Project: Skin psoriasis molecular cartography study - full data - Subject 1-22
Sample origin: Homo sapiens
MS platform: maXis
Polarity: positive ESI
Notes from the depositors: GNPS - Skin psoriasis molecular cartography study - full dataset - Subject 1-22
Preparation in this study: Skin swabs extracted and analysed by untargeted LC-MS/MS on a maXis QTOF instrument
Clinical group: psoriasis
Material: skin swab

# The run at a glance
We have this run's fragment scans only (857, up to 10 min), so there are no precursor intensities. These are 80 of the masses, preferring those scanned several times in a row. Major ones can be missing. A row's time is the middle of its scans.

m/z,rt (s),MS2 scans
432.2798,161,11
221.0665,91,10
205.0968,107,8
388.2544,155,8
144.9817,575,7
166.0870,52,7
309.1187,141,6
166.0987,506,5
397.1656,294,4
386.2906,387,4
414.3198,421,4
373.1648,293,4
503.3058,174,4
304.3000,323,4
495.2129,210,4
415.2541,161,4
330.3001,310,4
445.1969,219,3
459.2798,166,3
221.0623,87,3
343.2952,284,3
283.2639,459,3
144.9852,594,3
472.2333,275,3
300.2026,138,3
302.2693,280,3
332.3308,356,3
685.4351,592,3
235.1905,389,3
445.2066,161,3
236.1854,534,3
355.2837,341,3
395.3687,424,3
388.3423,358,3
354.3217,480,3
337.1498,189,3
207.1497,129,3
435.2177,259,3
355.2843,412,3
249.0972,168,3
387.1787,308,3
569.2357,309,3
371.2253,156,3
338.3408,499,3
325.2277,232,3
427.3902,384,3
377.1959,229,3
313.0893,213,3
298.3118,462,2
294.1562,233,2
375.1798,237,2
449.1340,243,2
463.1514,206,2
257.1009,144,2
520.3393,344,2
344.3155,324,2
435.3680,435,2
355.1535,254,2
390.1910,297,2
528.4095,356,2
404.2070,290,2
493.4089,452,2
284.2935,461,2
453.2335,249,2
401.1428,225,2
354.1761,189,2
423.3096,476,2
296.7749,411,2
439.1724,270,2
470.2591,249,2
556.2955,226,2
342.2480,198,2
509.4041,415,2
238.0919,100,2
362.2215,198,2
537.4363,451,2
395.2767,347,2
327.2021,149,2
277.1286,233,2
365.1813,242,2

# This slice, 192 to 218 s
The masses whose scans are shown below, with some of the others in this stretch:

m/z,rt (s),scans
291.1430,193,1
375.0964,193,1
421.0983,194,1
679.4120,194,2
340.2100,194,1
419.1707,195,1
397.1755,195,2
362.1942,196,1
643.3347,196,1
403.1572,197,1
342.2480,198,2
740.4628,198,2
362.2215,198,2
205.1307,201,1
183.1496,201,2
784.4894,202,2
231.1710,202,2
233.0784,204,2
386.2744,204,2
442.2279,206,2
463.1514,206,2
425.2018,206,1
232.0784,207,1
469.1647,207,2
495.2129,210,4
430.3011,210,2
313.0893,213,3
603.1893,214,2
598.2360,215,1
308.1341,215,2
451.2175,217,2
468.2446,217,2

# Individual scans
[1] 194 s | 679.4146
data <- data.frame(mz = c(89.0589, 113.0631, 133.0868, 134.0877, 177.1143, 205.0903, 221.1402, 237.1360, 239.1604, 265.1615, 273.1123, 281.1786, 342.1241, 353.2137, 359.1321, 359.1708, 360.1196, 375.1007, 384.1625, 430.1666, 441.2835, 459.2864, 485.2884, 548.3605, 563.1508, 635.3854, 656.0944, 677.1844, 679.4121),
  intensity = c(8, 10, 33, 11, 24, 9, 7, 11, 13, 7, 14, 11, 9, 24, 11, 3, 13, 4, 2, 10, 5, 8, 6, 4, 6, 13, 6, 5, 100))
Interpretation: Best ion formula, uncertain: C30H63O16+. A better scan would help confirm this.

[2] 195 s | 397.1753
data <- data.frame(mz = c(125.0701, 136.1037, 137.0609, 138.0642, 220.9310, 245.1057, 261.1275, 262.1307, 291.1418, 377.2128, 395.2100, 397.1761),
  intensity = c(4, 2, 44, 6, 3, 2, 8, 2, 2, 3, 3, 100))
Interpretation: Best ion formula, uncertain: C22H25N2O5+. Confidence 0.63.
Annotated peaks: m/z 125.0701 C6H9N2O+; m/z 137.0609 C8H9O2+; m/z 245.1057 C17H13N2+; m/z 261.1275 C19H17O+; m/z 397.1761 precursor

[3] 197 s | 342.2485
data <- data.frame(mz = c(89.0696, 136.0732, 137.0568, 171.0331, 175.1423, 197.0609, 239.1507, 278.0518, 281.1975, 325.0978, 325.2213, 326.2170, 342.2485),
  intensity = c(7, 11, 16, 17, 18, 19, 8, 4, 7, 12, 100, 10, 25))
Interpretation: Precursor loses NH3 to 325.2213. No confident formula. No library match.

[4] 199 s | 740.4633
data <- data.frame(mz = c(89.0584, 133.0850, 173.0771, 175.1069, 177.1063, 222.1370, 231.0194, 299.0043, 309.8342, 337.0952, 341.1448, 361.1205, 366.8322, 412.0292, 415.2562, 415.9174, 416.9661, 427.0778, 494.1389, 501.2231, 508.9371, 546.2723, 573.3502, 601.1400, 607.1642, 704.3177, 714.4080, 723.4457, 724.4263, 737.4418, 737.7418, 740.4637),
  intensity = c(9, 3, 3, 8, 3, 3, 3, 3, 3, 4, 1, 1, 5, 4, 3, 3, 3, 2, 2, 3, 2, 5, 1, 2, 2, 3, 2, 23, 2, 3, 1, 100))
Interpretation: Best ion formula, uncertain: C32H70NO17+. A better scan would help confirm this.

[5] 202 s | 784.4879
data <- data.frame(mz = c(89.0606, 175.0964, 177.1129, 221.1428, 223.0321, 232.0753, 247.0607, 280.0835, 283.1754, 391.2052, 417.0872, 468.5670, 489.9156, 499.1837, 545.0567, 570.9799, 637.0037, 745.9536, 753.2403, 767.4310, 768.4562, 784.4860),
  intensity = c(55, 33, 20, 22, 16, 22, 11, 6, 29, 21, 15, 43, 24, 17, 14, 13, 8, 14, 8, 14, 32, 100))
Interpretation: Best ion formula, uncertain: C34H74NO18+. Confidence 0.71.
Annotated peaks: m/z 89.0606 C4H9O2+; m/z 175.0964 C8H15O4+; m/z 177.1129 C8H17O4+; m/z 221.1428 C13H19NO2+•; m/z 232.0753 C16H10NO+; m/z 247.0607 C13H11O5+; m/z 280.0835 C13H14NO6+; m/z 283.1754 C12H27O7+; m/z 391.2052 C29H27O+; m/z 417.0872 C13H21O15+; m/z 499.1837 C16H35O17+; m/z 768.4562 C33H70NO18+ loss of CH4; m/z 784.4860 precursor

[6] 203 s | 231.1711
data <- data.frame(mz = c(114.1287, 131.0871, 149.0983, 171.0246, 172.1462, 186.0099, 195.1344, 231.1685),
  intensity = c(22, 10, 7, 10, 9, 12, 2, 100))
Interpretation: Best ion formula, uncertain: C11H23N2O3+. A better scan would help confirm this.

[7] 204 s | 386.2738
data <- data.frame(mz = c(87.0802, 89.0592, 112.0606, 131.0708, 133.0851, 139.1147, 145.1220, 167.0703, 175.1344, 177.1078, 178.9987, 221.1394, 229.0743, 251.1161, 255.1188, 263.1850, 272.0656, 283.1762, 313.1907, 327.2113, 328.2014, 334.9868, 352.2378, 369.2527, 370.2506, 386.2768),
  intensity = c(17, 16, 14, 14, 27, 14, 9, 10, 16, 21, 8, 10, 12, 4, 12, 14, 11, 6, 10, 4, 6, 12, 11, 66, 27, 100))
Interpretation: Best ion formula, uncertain: C17H40NO8+. Another ion of the same compound would help confirm this.

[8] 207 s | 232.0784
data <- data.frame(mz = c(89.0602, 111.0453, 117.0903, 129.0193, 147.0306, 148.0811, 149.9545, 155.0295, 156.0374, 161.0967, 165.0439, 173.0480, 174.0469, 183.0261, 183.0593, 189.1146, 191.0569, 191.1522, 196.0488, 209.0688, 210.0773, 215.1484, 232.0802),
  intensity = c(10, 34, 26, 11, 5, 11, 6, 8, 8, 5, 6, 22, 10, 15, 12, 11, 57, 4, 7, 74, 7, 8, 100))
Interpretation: Low-mass fragments fit 89.0602 C4H9O2+. No confident formula. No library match.

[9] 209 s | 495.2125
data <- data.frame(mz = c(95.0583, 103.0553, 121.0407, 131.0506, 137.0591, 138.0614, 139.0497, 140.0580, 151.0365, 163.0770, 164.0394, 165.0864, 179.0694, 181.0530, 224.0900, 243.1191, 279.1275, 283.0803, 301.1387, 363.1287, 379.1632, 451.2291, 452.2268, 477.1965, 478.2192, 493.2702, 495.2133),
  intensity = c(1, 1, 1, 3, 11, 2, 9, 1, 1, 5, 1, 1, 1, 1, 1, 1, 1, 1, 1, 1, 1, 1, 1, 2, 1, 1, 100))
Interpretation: Low-mass fragments fit 103.0553 C8H7+. No confident formula. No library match.

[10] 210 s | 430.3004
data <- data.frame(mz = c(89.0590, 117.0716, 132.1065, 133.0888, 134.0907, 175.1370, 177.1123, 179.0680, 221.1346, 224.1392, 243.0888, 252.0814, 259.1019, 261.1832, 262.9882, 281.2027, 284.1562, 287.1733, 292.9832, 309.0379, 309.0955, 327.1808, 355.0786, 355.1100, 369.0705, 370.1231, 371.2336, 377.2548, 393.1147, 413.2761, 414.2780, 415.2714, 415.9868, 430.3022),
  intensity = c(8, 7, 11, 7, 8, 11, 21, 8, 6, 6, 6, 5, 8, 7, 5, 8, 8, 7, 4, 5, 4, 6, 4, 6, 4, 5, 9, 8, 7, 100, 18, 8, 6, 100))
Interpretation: Precursor loses NH3 to 413.2761. Low-mass fragments fit 89.0590 C4H9O2+. No confident formula. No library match.

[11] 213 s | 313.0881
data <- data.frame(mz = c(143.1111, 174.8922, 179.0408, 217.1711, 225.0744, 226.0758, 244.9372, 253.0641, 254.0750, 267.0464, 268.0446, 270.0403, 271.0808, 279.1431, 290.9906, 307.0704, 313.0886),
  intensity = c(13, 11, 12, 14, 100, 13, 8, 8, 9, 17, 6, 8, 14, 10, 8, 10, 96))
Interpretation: Best ion formula, uncertain: C12H18NaO8+. A better scan would help confirm this. Confidence 0.78.
Annotated peaks: m/z 267.0464 C10H12NaO7+ loss of C2H6O; m/z 313.0886 precursor

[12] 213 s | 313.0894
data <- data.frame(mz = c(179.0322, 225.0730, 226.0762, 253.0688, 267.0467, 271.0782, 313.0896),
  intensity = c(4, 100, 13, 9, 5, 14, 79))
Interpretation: Ion C12H18NaO8+, likely [M+Na]+ of C12H18O8; structure open. Confidence 0.96. Likely class: Carboxylic acids and derivatives.
Candidates for C12H18O8 [M+Na]+, with the chance of each: CCOC(=O)CC(O)(CC(=O)OCC)C(=O)OC(C)=O, p=0.18; CCOC(=O)CC(O)(CC(=O)OC(C)=O)C(=O)OCC, p=0.08; 3-acetyloxy-5-ethoxy-3-ethoxycarbonyl-5-oxopentanoic acid, CCOC(=O)CC(CC(=O)O)(OC(C)=O)C(=O)OCC, p=0.08; triethyl acetyloxymethanetricarboxylate, CCOC(=O)C(OC(C)=O)(C(=O)OCC)C(=O)OCC, p=0.03; not listed, p=0.63
Annotated peaks: m/z 179.0322 C7H8NaO4+; m/z 225.0730 C9H14NaO5+ loss of C3H4O3; m/z 253.0688 C10H14NaO6+ loss of C2H4O2; m/z 267.0467 C10H12NaO7+ loss of C2H6O; m/z 271.0782 C10H16NaO7+ loss of C2H2O; m/z 313.0896 precursor

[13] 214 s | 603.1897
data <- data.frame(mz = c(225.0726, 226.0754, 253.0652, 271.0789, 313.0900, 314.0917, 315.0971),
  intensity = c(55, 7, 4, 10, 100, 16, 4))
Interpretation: Comes out with scan 12, and the two masses fit one molecule, C12H18O8, as [M+Na]+ there and [2M+Na]+ here. That would make the ion C24H36NaO16+.
Annotated peaks: m/z 225.0726 C9H14NaO5+; m/z 271.0789 C10H16NaO7+

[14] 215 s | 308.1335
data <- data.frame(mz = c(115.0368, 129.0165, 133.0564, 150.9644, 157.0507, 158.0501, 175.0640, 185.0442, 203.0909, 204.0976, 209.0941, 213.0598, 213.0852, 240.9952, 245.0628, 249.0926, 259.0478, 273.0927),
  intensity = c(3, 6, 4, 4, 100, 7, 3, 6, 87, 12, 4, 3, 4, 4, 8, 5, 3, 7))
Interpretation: Appears at about the same time as scan 12, and together they fit one molecule, C12H18O8, as [M+Na]+ there and [M+NH4]+ here. That would make the ion C12H22NO8+.
Candidates for C12H18O8 [M+NH4]+, with the chance of each: 3-acetyloxy-5-ethoxy-3-ethoxycarbonyl-5-oxopentanoic acid, CCOC(=O)CC(CC(=O)O)(OC(C)=O)C(=O)OCC, p=0.25; CCOC(=O)CC(O)(CC(=O)OC(C)=O)C(=O)OCC, p=0.06; trimethyl 2-propanoyloxypropane-1,2,3-tricarboxylate, CCC(=O)OC(CC(=O)OC)(CC(=O)OC)C(=O)OC, p=0.03; not listed, p=0.66
Annotated peaks: m/z 157.0507 C7H9O4+; m/z 203.0909 C9H15O5+

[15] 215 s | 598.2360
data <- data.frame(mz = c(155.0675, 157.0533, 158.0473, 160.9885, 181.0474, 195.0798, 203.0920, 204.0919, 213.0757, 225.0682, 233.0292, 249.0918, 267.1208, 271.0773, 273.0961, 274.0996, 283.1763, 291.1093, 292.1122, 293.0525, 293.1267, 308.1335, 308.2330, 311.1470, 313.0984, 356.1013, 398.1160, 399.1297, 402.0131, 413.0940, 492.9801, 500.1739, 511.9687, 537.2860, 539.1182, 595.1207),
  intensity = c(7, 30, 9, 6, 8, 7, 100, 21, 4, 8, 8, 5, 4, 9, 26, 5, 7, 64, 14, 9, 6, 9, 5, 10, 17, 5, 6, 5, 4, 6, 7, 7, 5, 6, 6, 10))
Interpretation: Best ion formula, uncertain: C24H40NO16+. Another ion of the same compound would help confirm this. Confidence 0.78.
Annotated peaks: m/z 157.0533 C10H7NO+•; m/z 195.0798 C14H11O+; m/z 203.0920 C9H15O5+; m/z 204.0919 C16H12+•; m/z 213.0757 C10H13O5+; m/z 233.0292 C8H9O8+; m/z 249.0918 C17H13O2+; m/z 267.1208 C14H19O5+; m/z 271.0773 C19H11O2+; m/z 273.0961 C12H17O7+; m/z 283.1763 C12H27O7+; m/z 291.1093 C12H19O8+; m/z 308.1335 C12H22NO8+; m/z 311.1470 C16H23O6+; m/z 398.1160 C10H24NO15+; m/z 402.0131 C10H12NO16+; m/z 413.0940 C14H21O14+

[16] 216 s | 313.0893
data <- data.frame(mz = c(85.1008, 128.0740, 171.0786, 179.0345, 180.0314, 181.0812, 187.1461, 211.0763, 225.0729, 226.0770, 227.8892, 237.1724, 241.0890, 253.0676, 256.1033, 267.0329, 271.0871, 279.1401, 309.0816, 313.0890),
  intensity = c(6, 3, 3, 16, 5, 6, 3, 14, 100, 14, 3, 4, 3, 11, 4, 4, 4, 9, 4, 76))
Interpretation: Best ion formula, uncertain: C12H18NaO8+. A better scan would help confirm this. Confidence 0.78.
Annotated peaks: m/z 85.1008 C6H13+; m/z 179.0345 C9H7O4+; m/z 225.0729 C9H14NaO5+ loss of C3H4O3; m/z 253.0676 C10H14NaO6+ loss of C2H4O2; m/z 313.0890 precursor

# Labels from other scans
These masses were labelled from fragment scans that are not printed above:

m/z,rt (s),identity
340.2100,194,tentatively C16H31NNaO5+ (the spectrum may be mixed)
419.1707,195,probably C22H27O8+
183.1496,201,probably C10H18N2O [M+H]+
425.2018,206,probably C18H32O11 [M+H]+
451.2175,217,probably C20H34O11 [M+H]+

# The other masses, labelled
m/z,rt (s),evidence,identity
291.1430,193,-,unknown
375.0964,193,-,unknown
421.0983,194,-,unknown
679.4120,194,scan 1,"tentatively C30H63O16+, in a PEG-type series, so probably a contaminant"
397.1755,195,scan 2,tentatively C22H25N2O5+
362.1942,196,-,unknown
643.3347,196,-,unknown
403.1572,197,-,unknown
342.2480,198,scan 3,unknown
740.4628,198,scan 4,tentatively C32H70NO17+
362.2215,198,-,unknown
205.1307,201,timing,probably [M+Na]+ of the molecule that gives 183.1496 (C10H18N2O)
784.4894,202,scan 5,tentatively C34H74NO18+
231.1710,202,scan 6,tentatively C11H23N2O3+
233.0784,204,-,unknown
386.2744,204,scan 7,tentatively C17H40NO8+
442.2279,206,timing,probably [M+NH4]+ of the molecule that gives 425.2018 (C18H32O11)
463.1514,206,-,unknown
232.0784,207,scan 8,unknown
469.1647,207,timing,probably [M+2Na-H]+ of the molecule that gives 425.2018 (C18H32O11)
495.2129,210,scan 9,unknown
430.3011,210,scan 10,unknown
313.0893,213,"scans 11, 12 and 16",probably C12H18O8 [M+Na]+
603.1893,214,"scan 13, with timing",probably [2M+Na]+ of the molecule that gives 313.0893 (C12H18O8)
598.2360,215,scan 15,tentatively C24H40NO16+
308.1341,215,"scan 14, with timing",probably [M+NH4]+ of the molecule that gives 313.0893 (C12H18O8)
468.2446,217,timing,probably [M+NH4]+ of the molecule that gives 451.2175 (C20H34O11)

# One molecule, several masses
- At 201 s, 2 masses probably come from one molecule, C10H18N2O: 183.1496 [M+H]+ and 205.1307 [M+Na]+.
- At 206 s, 3 masses probably come from one molecule, C18H32O11: 425.2018 [M+H]+, 442.2279 [M+NH4]+ and 469.1647 [M+2Na-H]+.
- At 213 s, 3 masses probably come from one molecule, C12H18O8: 313.0893 [M+Na]+, 308.1341 [M+NH4]+ and 603.1893 [2M+Na]+.
- At 217 s, 2 masses probably come from one molecule, C20H34O11: 451.2175 [M+H]+ and 468.2446 [M+NH4]+.